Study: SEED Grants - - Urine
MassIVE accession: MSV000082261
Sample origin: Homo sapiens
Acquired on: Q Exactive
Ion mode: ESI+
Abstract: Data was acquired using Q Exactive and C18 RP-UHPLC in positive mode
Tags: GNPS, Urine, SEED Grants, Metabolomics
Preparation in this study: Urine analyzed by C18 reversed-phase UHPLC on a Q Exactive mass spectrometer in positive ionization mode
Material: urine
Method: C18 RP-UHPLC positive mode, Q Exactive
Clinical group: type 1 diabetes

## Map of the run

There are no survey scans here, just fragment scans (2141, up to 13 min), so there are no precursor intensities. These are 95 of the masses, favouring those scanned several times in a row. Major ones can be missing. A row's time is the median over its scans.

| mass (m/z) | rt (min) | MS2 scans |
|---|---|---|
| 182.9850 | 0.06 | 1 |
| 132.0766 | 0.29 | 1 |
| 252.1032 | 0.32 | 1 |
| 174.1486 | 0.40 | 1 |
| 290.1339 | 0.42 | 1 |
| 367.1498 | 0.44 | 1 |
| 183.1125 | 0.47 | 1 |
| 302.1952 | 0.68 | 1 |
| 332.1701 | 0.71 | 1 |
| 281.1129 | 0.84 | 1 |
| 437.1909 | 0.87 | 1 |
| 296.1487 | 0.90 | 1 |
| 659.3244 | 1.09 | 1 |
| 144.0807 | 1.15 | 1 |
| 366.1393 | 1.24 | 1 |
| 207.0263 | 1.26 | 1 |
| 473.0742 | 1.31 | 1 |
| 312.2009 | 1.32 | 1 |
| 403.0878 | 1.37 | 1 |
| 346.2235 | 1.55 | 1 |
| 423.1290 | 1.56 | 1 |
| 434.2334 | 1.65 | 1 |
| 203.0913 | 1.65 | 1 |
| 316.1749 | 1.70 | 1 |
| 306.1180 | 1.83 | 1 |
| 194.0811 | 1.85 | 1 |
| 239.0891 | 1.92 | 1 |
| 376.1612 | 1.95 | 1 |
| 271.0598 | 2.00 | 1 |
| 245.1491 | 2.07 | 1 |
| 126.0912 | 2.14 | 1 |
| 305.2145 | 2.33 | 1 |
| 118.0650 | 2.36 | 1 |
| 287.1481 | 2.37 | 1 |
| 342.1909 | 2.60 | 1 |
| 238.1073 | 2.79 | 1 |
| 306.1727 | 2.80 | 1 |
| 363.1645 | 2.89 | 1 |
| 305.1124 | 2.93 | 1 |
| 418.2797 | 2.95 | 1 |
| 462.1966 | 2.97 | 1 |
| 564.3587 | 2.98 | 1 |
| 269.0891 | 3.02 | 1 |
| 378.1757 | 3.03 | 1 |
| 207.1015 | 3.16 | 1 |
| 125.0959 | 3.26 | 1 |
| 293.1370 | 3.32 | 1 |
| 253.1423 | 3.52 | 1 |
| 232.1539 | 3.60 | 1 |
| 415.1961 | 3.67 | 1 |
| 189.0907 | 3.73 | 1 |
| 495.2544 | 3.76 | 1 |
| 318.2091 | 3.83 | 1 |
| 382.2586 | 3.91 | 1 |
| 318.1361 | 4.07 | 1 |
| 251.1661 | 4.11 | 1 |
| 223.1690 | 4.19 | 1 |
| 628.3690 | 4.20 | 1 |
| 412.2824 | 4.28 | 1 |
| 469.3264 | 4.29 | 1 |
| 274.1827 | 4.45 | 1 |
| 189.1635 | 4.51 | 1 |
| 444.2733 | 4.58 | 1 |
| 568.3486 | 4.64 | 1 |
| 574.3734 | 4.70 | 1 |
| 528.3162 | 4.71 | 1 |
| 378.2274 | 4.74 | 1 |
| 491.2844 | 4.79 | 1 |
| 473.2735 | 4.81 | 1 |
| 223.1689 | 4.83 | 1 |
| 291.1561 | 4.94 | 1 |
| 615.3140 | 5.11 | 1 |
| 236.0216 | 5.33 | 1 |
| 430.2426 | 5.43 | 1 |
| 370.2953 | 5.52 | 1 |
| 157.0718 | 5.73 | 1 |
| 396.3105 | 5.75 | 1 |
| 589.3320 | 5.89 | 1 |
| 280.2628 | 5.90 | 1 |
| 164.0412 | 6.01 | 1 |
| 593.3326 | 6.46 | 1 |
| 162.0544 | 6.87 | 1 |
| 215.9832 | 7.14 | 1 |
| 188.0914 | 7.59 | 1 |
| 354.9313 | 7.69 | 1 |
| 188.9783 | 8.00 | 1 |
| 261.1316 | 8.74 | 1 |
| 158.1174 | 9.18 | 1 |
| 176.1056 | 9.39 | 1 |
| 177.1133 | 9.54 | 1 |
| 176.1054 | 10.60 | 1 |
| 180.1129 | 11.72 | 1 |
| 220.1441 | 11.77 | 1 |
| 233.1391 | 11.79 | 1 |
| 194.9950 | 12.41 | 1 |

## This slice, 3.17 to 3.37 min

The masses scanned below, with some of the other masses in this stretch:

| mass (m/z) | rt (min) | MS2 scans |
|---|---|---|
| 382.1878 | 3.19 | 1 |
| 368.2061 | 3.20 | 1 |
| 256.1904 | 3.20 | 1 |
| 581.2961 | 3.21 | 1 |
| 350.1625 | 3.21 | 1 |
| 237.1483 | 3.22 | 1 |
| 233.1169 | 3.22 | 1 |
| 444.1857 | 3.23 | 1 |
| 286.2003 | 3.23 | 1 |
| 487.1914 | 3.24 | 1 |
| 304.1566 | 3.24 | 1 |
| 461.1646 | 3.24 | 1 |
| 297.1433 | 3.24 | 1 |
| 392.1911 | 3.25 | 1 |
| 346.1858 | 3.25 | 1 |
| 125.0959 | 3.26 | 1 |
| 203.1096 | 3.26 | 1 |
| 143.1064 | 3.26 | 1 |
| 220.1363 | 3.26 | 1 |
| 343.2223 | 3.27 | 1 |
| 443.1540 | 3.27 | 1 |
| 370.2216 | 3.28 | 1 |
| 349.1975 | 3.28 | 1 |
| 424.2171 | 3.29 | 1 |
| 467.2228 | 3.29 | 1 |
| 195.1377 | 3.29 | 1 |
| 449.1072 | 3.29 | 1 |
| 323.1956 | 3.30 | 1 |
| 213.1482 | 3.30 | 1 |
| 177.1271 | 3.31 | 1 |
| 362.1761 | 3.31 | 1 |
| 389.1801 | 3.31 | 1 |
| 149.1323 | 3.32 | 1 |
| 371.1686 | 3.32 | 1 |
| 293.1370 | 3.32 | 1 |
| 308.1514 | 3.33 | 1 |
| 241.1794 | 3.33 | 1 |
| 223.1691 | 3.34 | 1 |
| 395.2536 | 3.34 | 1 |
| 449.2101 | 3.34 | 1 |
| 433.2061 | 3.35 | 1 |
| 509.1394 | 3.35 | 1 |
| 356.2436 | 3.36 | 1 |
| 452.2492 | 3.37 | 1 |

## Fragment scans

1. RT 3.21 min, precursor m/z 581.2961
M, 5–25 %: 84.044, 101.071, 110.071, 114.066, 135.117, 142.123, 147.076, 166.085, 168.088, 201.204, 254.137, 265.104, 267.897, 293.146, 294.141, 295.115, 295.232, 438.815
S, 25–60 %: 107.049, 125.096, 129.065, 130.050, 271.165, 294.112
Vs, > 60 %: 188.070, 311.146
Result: Low-mass fragments fit 168.088 C6H10N5O+, 147.076 C5H11N2O3+, 142.123 C8H16NO+, 135.117 C10H15+, 130.050 C5H8NO3+, 129.065 C5H9N2O2+, 125.096 C8H13O+, 114.066 C4H8N3O+, 110.071 C5H8N3+, 107.049 C7H7O+, 101.071 C4H9N2O+, 84.044 C4H6NO+.

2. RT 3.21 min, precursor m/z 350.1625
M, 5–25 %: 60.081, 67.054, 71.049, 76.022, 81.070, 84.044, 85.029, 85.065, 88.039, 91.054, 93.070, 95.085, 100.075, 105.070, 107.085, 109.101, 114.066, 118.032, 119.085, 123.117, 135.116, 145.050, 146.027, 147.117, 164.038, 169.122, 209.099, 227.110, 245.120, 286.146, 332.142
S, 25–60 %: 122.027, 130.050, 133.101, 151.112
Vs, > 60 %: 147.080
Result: Likely formula C15H27NO6S ([M+H]+, ion C15H28NO6S+). Likely class: Carboxylic acids and derivatives.
Peaks: 60.081 C3H10N+ | 67.054 C5H7+ | 71.049 C4H7O+ | 76.022 C2H6NS+ | 81.070 C6H9+ | 84.044 C4H6NO+ | 85.029 C4H5O2+ | 85.065 C5H9O+ | 88.039 C3H6NO2+ | 91.054 C7H7+ | 93.070 C7H9+ | 95.085 C7H11+ | 100.075 C5H10NO+ | 105.070 C8H9+ | 107.085 C8H11+ | 109.101 C8H13+ | 118.032 C4H8NOS+ | 119.085 C9H11+ | 122.027 C3H8NO2S+ | 123.117 C9H15+ | 130.050 C5H8NO3+ | 133.101 C10H13+ | 135.116 C10H15+ | 145.050 C6H9O4+ | 146.027 C5H8NO2S+ | 147.080 C10H11O+ | 147.117 C11H15+ | 151.112 C10H15O+ | 164.038 C5H10NO3S+ | 169.122 C10H17O2+ | 209.099 C12H17OS+ | 227.110 C12H19O2S+ | 245.120 C12H21O3S+ | 286.146 C14H24NO3S+ (CH2O2 + H2O lost)

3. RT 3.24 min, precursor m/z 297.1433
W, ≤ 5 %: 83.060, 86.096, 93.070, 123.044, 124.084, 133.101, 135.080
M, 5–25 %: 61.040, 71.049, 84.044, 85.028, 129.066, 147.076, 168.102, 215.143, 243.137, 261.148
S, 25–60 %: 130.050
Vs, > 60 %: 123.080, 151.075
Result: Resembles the [M+H]+ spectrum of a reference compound (CC=CC=CC(=O)NC(CCC(N)=O)C(=O)O, m/z 241.1183); the precursor differs by +C3H4O. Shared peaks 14, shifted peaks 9. Likely C14H20N2O5, observed as [M+H]+. The scaffold is a hypothesis.
Peaks: 71.049 C4H7O+ | 83.060 C4H7N2+ | 84.044 C4H6NO+ | 85.028 C4H5O2+ | 123.044 C7H7O2+ | 123.080 C8H11O+ | 129.066 C5H9N2O2+ | 130.050 C5H8NO3+ | 135.080 C9H11O+ | 147.076 C5H11N2O3+ | 151.075 C9H11O2+ | 168.102 C9H14NO2+

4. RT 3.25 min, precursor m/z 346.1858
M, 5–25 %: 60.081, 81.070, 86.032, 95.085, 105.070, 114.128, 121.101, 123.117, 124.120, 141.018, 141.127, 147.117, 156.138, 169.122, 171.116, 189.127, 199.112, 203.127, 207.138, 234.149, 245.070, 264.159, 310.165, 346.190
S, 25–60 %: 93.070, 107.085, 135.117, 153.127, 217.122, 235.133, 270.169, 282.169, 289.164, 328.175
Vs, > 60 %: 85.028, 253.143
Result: Ion formula C16H28NO7+; adduct and structure open.
Peaks: 60.081 C3H10N+ | 81.070 C6H9+ | 85.028 C4H5O2+ | 93.070 C7H9+ | 95.085 C7H11+ | 105.070 C8H9+ | 107.085 C8H11+ | 114.128 C7H16N+ | 121.101 C9H13+ | 123.117 C9H15+ | 135.117 C10H15+ | 141.018 C6H5O4+ | 141.127 C9H17O+ | 147.117 C11H15+ | 153.127 C10H17O+ | 156.138 C9H18NO+ | 169.122 C10H17O2+ | 171.116 C13H15+ | 189.127 C13H17O+ | 199.112 C14H15O+ | 203.127 C10H19O4+ | 207.138 C13H19O2+ | 217.122 C14H17O2+ | 234.149 C14H20NO2+ | 235.133 C14H19O3+ | 253.143 C14H21O4+ (C2H7NO3 lost) | 264.159 C15H22NO3+ | 270.169 C14H24NO4+ (C2H4O3 lost) | 282.169 C15H24NO4+ (CH2O2 + H2O lost) | 289.164 C14H25O6+ (C2H3NO lost) | 310.165 C16H24NO5+ (2 H2O lost) | 328.175 C16H26NO6+ (H2O lost)

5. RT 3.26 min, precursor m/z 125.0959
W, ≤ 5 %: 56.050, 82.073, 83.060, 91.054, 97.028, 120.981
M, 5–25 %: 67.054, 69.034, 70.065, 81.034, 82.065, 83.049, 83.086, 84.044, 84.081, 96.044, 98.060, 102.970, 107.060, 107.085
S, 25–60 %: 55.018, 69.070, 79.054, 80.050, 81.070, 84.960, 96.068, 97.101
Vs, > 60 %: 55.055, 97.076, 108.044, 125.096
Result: Ion formula C8H13O+; adduct and structure open.
Peaks: 55.018 C3H3O+ (C5H10 lost) | 55.055 C4H7+ (C4H6O lost) | 67.054 C5H7+ (C3H6O lost) | 69.034 C4H5O+ (C4H8 lost) | 69.070 C5H9+ (C3H4O lost) | 79.054 C6H7+ (C2H6O lost) | 81.034 C5H5O+ (C3H8 lost) | 81.070 C6H9+ (C2H4O lost) | 83.049 C5H7O+ (C3H6 lost) | 83.086 C6H11+ (C2H2O lost) | 91.054 C7H7+ | 97.101 C7H13+ (CO lost) | 107.085 C8H11+ (H2O lost) | 125.096 C8H13O+ (precursor)

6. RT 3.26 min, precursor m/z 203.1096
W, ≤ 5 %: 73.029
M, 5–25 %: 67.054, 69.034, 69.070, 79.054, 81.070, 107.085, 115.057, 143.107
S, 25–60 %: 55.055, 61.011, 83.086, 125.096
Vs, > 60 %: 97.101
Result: Ion formula C10H19O2S+; adduct and structure open.
Peaks: 55.055 C4H7+ | 61.011 C2H5S+ | 67.054 C5H7+ | 69.034 C4H5O+ | 69.070 C5H9+ | 73.029 C3H5O2+ | 79.054 C6H7+ | 81.070 C6H9+ | 83.086 C6H11+ | 97.101 C7H13+ | 107.085 C8H11+ | 115.057 C6H11S+ (C4H8O2 lost) | 125.096 C8H13O+ (C2H6OS lost) | 143.107 C8H15O2+ (C2H4S lost)

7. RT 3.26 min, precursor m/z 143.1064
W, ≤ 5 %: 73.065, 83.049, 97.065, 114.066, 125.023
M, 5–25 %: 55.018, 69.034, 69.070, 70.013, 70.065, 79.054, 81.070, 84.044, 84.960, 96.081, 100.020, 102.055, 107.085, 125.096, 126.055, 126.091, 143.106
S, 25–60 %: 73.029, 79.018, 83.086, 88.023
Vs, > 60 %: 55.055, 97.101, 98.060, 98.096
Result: Likely formula C8H14O2 ([M+H]+, ion C8H15O2+).
Chance of each structure for C8H14O2 [M+H]+: CCCC1CCCC(=O)O1, p=14% | gamma-Octanolactone, CCCCC1CCC(=O)O1, p=6% | none of these, p=80%
Peaks: 55.018 C3H3O+ (C5H12O lost) | 55.055 C4H7+ (C4H8O2 lost) | 69.034 C4H5O+ (C4H10O lost) | 69.070 C5H9+ (C3H6O2 lost) | 73.029 C3H5O2+ (C5H10 lost) | 73.065 C4H9O+ (C4H6O lost) | 79.054 C6H7+ | 81.070 C6H9+ (C2H6O2 lost) | 83.049 C5H7O+ (C3H8O lost) | 83.086 C6H11+ (C2H4O2 lost) | 97.065 C6H9O+ (C2H6O lost) | 97.101 C7H13+ (CH2O2 lost) | 107.085 C8H11+ (2 H2O lost) | 125.096 C8H13O+ (H2O lost) | 143.106 C8H15O2+ (precursor)

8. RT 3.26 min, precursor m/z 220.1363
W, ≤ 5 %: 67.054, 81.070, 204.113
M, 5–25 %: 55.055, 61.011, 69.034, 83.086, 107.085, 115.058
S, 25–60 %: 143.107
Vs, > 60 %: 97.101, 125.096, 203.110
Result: Ion formula C10H22NO2S+; adduct and structure open.
Peaks: 55.055 C4H7+ | 61.011 C2H5S+ | 67.054 C5H7+ | 69.034 C4H5O+ | 81.070 C6H9+ | 83.086 C6H11+ | 97.101 C7H13+ | 107.085 C8H11+ | 115.058 C6H11S+ | 125.096 C8H13O+ | 143.107 C8H15O2+ (C2H7NS lost) | 203.110 C10H19O2S+ (NH3 lost)

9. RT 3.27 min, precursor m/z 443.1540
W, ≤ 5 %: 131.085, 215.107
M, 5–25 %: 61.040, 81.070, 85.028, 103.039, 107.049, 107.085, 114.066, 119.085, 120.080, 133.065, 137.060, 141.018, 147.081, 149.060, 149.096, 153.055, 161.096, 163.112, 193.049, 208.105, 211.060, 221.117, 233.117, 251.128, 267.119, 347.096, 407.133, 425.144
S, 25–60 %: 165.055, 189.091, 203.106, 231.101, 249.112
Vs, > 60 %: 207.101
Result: Ion formula C20H27O11+; adduct and structure open.
Peaks: 81.070 C6H9+ | 85.028 C4H5O2+ | 103.039 C4H7O3+ | 107.049 C7H7O+ | 107.085 C8H11+ | 119.085 C9H11+ | 131.085 C10H11+ | 133.065 C9H9O+ | 137.060 C8H9O2+ | 141.018 C6H5O4+ | 147.081 C10H11O+ | 149.060 C9H9O2+ | 149.096 C10H13O+ | 153.055 C8H9O3+ | 161.096 C11H13O+ | 163.112 C11H15O+ | 165.055 C9H9O3+ | 189.091 C12H13O2+ | 193.049 C10H9O4+ | 203.106 C13H15O2+ | 207.101 C12H15O3+ | 211.060 C10H11O5+ | 215.107 C14H15O2+ | 221.117 C13H17O3+ | 231.101 C14H15O3+ | 233.117 C14H17O3+ | 249.112 C14H17O4+ | 251.128 C14H19O4+ | 347.096 C14H19O10+ (C6H8O lost) | 407.133 C20H23O9+ (2 H2O lost) | 425.144 C20H25O10+ (H2O lost)

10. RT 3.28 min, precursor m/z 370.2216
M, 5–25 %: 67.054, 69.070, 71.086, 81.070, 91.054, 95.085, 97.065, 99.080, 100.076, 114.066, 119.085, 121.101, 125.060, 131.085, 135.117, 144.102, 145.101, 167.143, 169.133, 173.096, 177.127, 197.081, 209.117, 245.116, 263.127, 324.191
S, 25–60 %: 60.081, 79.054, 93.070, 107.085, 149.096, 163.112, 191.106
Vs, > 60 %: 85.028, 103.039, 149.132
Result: Level 3: CAR 12:3;O2 | C19H31NO6 | [M+H]+.
Peaks: 60.081 C3H10N+ | 67.054 C5H7+ | 69.070 C5H9+ | 71.086 C5H11+ | 79.054 C6H7+ | 81.070 C6H9+ | 85.028 C4H5O2+ | 91.054 C7H7+ | 93.070 C7H9+ | 95.085 C7H11+ | 97.065 C6H9O+ | 99.080 C6H11O+ | 100.076 C5H10NO+ | 103.039 C4H7O3+ | 107.085 C8H11+ | 119.085 C9H11+ | 121.101 C9H13+ | 125.060 C7H9O2+ | 131.085 C10H11+ | 135.117 C10H15+ | 144.102 C7H14NO2+ | 145.101 C11H13+ | 149.096 C10H13O+ | 149.132 C11H17+ | 163.112 C11H15O+ | 167.143 C11H19O+ | 173.096 C12H13O+ | 177.127 C12H17O+ | 191.106 C12H15O2+ | 197.081 C10H13O4+ | 209.117 C12H17O3+

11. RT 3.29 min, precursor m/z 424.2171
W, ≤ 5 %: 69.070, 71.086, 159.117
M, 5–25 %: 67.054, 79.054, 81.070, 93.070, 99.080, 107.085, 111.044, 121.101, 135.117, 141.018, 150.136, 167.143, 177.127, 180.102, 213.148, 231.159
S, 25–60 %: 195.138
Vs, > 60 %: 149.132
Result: Likely formula C18H30O10 ([M+NH4]+, ion C18H34NO10+).
Peaks: 67.054 C5H7+ | 69.070 C5H9+ | 71.086 C5H11+ | 79.054 C6H7+ | 81.070 C6H9+ | 93.070 C7H9+ | 99.080 C6H11O+ | 107.085 C8H11+ | 111.044 C6H7O2+ | 121.101 C9H13+ | 135.117 C10H15+ | 141.018 C6H5O4+ | 149.132 C11H17+ | 159.117 C12H15+ | 167.143 C11H19O+ | 177.127 C12H17O+ | 180.102 C10H14NO2+ | 195.138 C12H19O2+ | 213.148 C12H21O3+ | 231.159 C12H23O4+

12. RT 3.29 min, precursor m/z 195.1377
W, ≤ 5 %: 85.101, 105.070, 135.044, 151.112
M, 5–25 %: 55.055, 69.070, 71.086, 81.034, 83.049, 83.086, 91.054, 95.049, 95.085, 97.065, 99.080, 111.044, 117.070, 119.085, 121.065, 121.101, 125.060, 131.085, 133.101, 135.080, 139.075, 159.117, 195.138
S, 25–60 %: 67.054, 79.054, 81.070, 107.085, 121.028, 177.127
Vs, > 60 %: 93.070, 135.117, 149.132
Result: Ion formula C12H19O2+; adduct and structure open.
Peaks: 55.055 C4H7+ | 67.054 C5H7+ | 69.070 C5H9+ | 71.086 C5H11+ | 79.054 C6H7+ | 81.034 C5H5O+ | 81.070 C6H9+ | 83.049 C5H7O+ | 83.086 C6H11+ | 85.101 C6H13+ | 91.054 C7H7+ | 93.070 C7H9+ | 95.049 C6H7O+ | 95.085 C7H11+ | 97.065 C6H9O+ (C6H10O lost) | 99.080 C6H11O+ (C6H8O lost) | 105.070 C8H9+ (C4H10O2 lost) | 107.085 C8H11+ (C4H8O2 lost) | 111.044 C6H7O2+ (C6H12 lost) | 117.070 C9H9+ | 119.085 C9H11+ (C3H8O2 lost) | 121.065 C8H9O+ (C4H10O lost) | 121.101 C9H13+ (C3H6O2 lost) | 125.060 C7H9O2+ (C5H10 lost) | 131.085 C10H11+ | 133.101 C10H13+ (C2H6O2 lost) | 135.080 C9H11O+ (C3H8O lost) | 135.117 C10H15+ (C2H4O2 lost) | 139.075 C8H11O2+ (C4H8 lost) | 149.132 C11H17+ (CH2O2 lost) | 151.112 C10H15O+ (C2H4O lost) | 159.117 C12H15+ (2 H2O lost) | 177.127 C12H17O+ (H2O lost) | 195.138 C12H19O2+ (precursor)

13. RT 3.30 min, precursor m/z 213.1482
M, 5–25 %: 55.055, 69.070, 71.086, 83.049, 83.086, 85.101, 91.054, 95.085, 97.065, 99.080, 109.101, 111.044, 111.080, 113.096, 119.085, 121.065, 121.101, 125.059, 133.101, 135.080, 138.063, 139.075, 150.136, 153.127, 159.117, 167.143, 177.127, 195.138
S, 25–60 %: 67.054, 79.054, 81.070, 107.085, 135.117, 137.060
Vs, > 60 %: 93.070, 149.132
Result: Ion formula C12H21O3+; adduct and structure open.
Peaks: 55.055 C4H7+ | 67.054 C5H7+ | 69.070 C5H9+ | 71.086 C5H11+ | 79.054 C6H7+ | 81.070 C6H9+ | 83.049 C5H7O+ | 83.086 C6H11+ | 85.101 C6H13+ | 91.054 C7H7+ | 93.070 C7H9+ | 95.085 C7H11+ | 97.065 C6H9O+ | 99.080 C6H11O+ | 107.085 C8H11+ | 109.101 C8H13+ | 111.044 C6H7O2+ | 111.080 C7H11O+ | 113.096 C7H13O+ | 119.085 C9H11+ | 121.101 C9H13+ (C3H8O3 lost) | 125.059 C7H9O2+ (C5H12O lost) | 133.101 C10H13+ | 135.080 C9H11O+ | 135.117 C10H15+ (C2H6O3 lost) | 139.075 C8H11O2+ (C4H10O lost) | 149.132 C11H17+ (CH2O2 + H2O lost) | 153.127 C10H17O+ (C2H4O2 lost) | 159.117 C12H15+ (3 H2O lost) | 167.143 C11H19O+ (CH2O2 lost) | 177.127 C12H17O+ (2 H2O lost) | 195.138 C12H19O2+ (H2O lost)

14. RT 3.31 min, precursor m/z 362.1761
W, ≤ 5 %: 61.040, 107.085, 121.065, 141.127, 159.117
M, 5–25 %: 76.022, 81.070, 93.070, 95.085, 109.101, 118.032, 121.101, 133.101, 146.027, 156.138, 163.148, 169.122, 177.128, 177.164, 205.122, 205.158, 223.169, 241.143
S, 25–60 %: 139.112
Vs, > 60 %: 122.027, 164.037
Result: Low-mass fragments fit 169.122 C10H17O2+, 163.148 C12H19+, 156.138 C9H18NO+, 139.112 C9H15O+, 133.101 C10H13+, 121.101 C9H13+, 109.101 C8H13+, 95.085 C7H11+, 93.070 C7H9+, 81.070 C6H9+.

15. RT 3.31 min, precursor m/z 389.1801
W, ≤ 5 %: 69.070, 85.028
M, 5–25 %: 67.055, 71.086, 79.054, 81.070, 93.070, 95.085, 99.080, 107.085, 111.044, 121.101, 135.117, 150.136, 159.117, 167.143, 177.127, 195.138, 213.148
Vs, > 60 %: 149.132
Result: Comes out with scan 11, and together they fit one molecule, C18H30O10, as [M+NH4]+ there and [M+H-H2O]+ here. So this ion is probably C18H29O9+.
Peaks: 67.055 C5H7+ | 69.070 C5H9+ | 71.086 C5H11+ | 79.054 C6H7+ | 81.070 C6H9+ | 85.028 C4H5O2+ | 93.070 C7H9+ | 95.085 C7H11+ | 99.080 C6H11O+ | 107.085 C8H11+ | 111.044 C6H7O2+ | 121.101 C9H13+ | 135.117 C10H15+ | 149.132 C11H17+ | 159.117 C12H15+ | 167.143 C11H19O+ | 177.127 C12H17O+ | 195.138 C12H19O2+ | 213.148 C12H21O3+

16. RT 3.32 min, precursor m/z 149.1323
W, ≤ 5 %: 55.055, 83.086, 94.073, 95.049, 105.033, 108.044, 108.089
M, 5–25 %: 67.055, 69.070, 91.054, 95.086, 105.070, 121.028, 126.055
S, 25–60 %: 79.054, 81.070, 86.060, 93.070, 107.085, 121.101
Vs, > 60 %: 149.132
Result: Ion formula C11H17+; adduct and structure open.
Peaks: 55.055 C4H7+ (C7H10 lost) | 67.055 C5H7+ (C6H10 lost) | 69.070 C5H9+ (C6H8 lost) | 79.054 C6H7+ (C5H10 lost) | 81.070 C6H9+ (C5H8 lost) | 83.086 C6H11+ (C5H6 lost) | 91.054 C7H7+ (C4H10 lost) | 93.070 C7H9+ (C4H8 lost) | 95.086 C7H11+ (C4H6 lost) | 105.070 C8H9+ (C3H8 lost) | 107.085 C8H11+ (C3H6 lost) | 121.101 C9H13+ (C2H4 lost) | 149.132 C11H17+ (precursor)

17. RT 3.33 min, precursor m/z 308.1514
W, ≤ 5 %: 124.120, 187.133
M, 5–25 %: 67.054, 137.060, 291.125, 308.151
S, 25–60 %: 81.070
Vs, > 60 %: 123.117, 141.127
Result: Ion formula C13H26NO5S+; adduct and structure open.
Peaks: 67.054 C5H7+ | 81.070 C6H9+ | 123.117 C9H15+ | 137.060 C8H9O2+ | 141.127 C9H17O+ | 187.133 C10H19O3+ | 291.125 C13H23O5S+ (NH3 lost) | 308.151 C13H26NO5S+ (precursor)

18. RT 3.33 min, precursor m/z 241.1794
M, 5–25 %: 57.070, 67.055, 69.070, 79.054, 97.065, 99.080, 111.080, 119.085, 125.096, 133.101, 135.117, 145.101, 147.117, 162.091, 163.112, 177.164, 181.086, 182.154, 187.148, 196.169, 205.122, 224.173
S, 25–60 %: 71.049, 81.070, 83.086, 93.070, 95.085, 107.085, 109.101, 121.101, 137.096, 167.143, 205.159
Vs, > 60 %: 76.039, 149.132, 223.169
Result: Ion formula C14H25O3+; adduct and structure open.
Peaks: 57.070 C4H9+ | 67.055 C5H7+ | 69.070 C5H9+ | 71.049 C4H7O+ | 79.054 C6H7+ | 81.070 C6H9+ | 83.086 C6H11+ | 93.070 C7H9+ | 95.085 C7H11+ | 97.065 C6H9O+ | 99.080 C6H11O+ | 107.085 C8H11+ | 109.101 C8H13+ | 111.080 C7H11O+ | 119.085 C9H11+ | 121.101 C9H13+ | 125.096 C8H13O+ | 135.117 C10H15+ | 137.096 C9H13O+ | 145.101 C11H13+ | 147.117 C11H15+ | 149.132 C11H17+ (C3H8O3 lost) | 163.112 C11H15O+ | 167.143 C11H19O+ (C3H6O2 lost) | 177.164 C13H21+ (CH2O2 + H2O lost) | 187.148 C14H19+ (3 H2O lost) | 205.159 C14H21O+ (2 H2O lost) | 223.169 C14H23O2+ (H2O lost)

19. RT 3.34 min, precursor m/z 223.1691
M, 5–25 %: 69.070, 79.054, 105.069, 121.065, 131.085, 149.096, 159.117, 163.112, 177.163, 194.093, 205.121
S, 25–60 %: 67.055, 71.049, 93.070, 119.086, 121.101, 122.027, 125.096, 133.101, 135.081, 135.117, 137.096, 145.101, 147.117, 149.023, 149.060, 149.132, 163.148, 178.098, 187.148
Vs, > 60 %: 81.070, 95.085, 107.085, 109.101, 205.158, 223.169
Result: Ion formula C14H23O2+; adduct and structure open.
Peaks: 67.055 C5H7+ | 69.070 C5H9+ | 71.049 C4H7O+ | 79.054 C6H7+ | 81.070 C6H9+ | 93.070 C7H9+ | 95.085 C7H11+ | 105.069 C8H9+ | 107.085 C8H11+ | 109.101 C8H13+ | 119.086 C9H11+ | 121.065 C8H9O+ | 121.101 C9H13+ | 125.096 C8H13O+ (C6H10O lost) | 133.101 C10H13+ (C4H10O2 lost) | 135.081 C9H11O+ (C5H12O lost) | 135.117 C10H15+ (C4H8O2 lost) | 137.096 C9H13O+ (C5H10O lost) | 145.101 C11H13+ | 147.117 C11H15+ (C3H8O2 lost) | 149.096 C10H13O+ (C4H10O lost) | 149.132 C11H17+ (C3H6O2 lost) | 159.117 C12H15+ | 163.112 C11H15O+ (C3H8O lost) | 163.148 C12H19+ (C2H4O2 lost) | 177.163 C13H21+ (CH2O2 lost) | 187.148 C14H19+ (2 H2O lost) | 205.158 C14H21O+ (H2O lost) | 223.169 C14H23O2+ (precursor)

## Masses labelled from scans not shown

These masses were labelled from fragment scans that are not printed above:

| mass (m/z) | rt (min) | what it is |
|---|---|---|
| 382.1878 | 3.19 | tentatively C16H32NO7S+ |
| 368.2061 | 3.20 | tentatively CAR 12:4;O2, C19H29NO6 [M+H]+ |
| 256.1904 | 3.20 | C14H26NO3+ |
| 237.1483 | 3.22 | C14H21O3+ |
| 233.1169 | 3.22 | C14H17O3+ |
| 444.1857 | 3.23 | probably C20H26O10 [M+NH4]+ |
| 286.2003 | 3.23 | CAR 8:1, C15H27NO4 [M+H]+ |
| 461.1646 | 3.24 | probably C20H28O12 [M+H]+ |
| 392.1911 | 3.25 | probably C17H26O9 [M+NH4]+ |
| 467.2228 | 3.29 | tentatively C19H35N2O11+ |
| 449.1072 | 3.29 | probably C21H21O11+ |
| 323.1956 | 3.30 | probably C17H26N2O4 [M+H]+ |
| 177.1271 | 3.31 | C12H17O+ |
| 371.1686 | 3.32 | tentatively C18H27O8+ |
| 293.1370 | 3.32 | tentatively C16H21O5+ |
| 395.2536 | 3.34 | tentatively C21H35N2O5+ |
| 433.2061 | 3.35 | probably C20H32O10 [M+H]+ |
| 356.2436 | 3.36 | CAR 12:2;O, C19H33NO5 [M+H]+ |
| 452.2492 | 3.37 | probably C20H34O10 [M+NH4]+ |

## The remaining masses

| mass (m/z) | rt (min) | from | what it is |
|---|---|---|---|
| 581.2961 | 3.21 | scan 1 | unlabelled |
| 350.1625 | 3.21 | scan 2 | probably C15H27NO6S [M+H]+ |
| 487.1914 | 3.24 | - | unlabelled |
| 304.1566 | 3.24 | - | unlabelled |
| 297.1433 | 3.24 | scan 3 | probably C14H20N2O5 [M+H]+ |
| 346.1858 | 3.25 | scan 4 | C16H28NO7+ |
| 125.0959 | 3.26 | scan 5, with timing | probably [M+H-H2O]+ of the molecule that gives 143.1064 (C8H14O2) |
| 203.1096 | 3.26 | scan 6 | C10H19O2S+ |
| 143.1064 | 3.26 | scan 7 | probably C8H14O2 [M+H]+ |
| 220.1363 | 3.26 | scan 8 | C10H22NO2S+ |
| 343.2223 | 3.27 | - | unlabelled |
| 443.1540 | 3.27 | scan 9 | C20H27O11+ |
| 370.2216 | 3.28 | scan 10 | CAR 12:3;O2, C19H31NO6 [M+H]+ |
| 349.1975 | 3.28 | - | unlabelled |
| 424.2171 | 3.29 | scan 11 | probably C18H30O10 [M+NH4]+ |
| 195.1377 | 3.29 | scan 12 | C12H19O2+ |
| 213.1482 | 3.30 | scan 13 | C12H21O3+ |
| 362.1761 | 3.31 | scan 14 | unlabelled |
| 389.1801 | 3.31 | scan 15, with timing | probably [M+H-H2O]+ of the molecule that gives 424.2171 (C18H30O10) |
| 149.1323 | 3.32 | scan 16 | C11H17+ |
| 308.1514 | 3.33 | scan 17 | C13H26NO5S+ |
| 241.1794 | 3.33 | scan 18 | C14H25O3+ |
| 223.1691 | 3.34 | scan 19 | C14H23O2+ |
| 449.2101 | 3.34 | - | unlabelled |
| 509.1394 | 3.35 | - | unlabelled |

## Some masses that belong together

- At 3.26 min, 2 masses probably come from one molecule, C8H14O2: 143.1064 [M+H]+ and 125.0959 [M+H-H2O]+.
- At 3.29 min, 2 masses probably come from one molecule, C18H30O10: 424.2171 [M+NH4]+ and 389.1801 [M+H-H2O]+.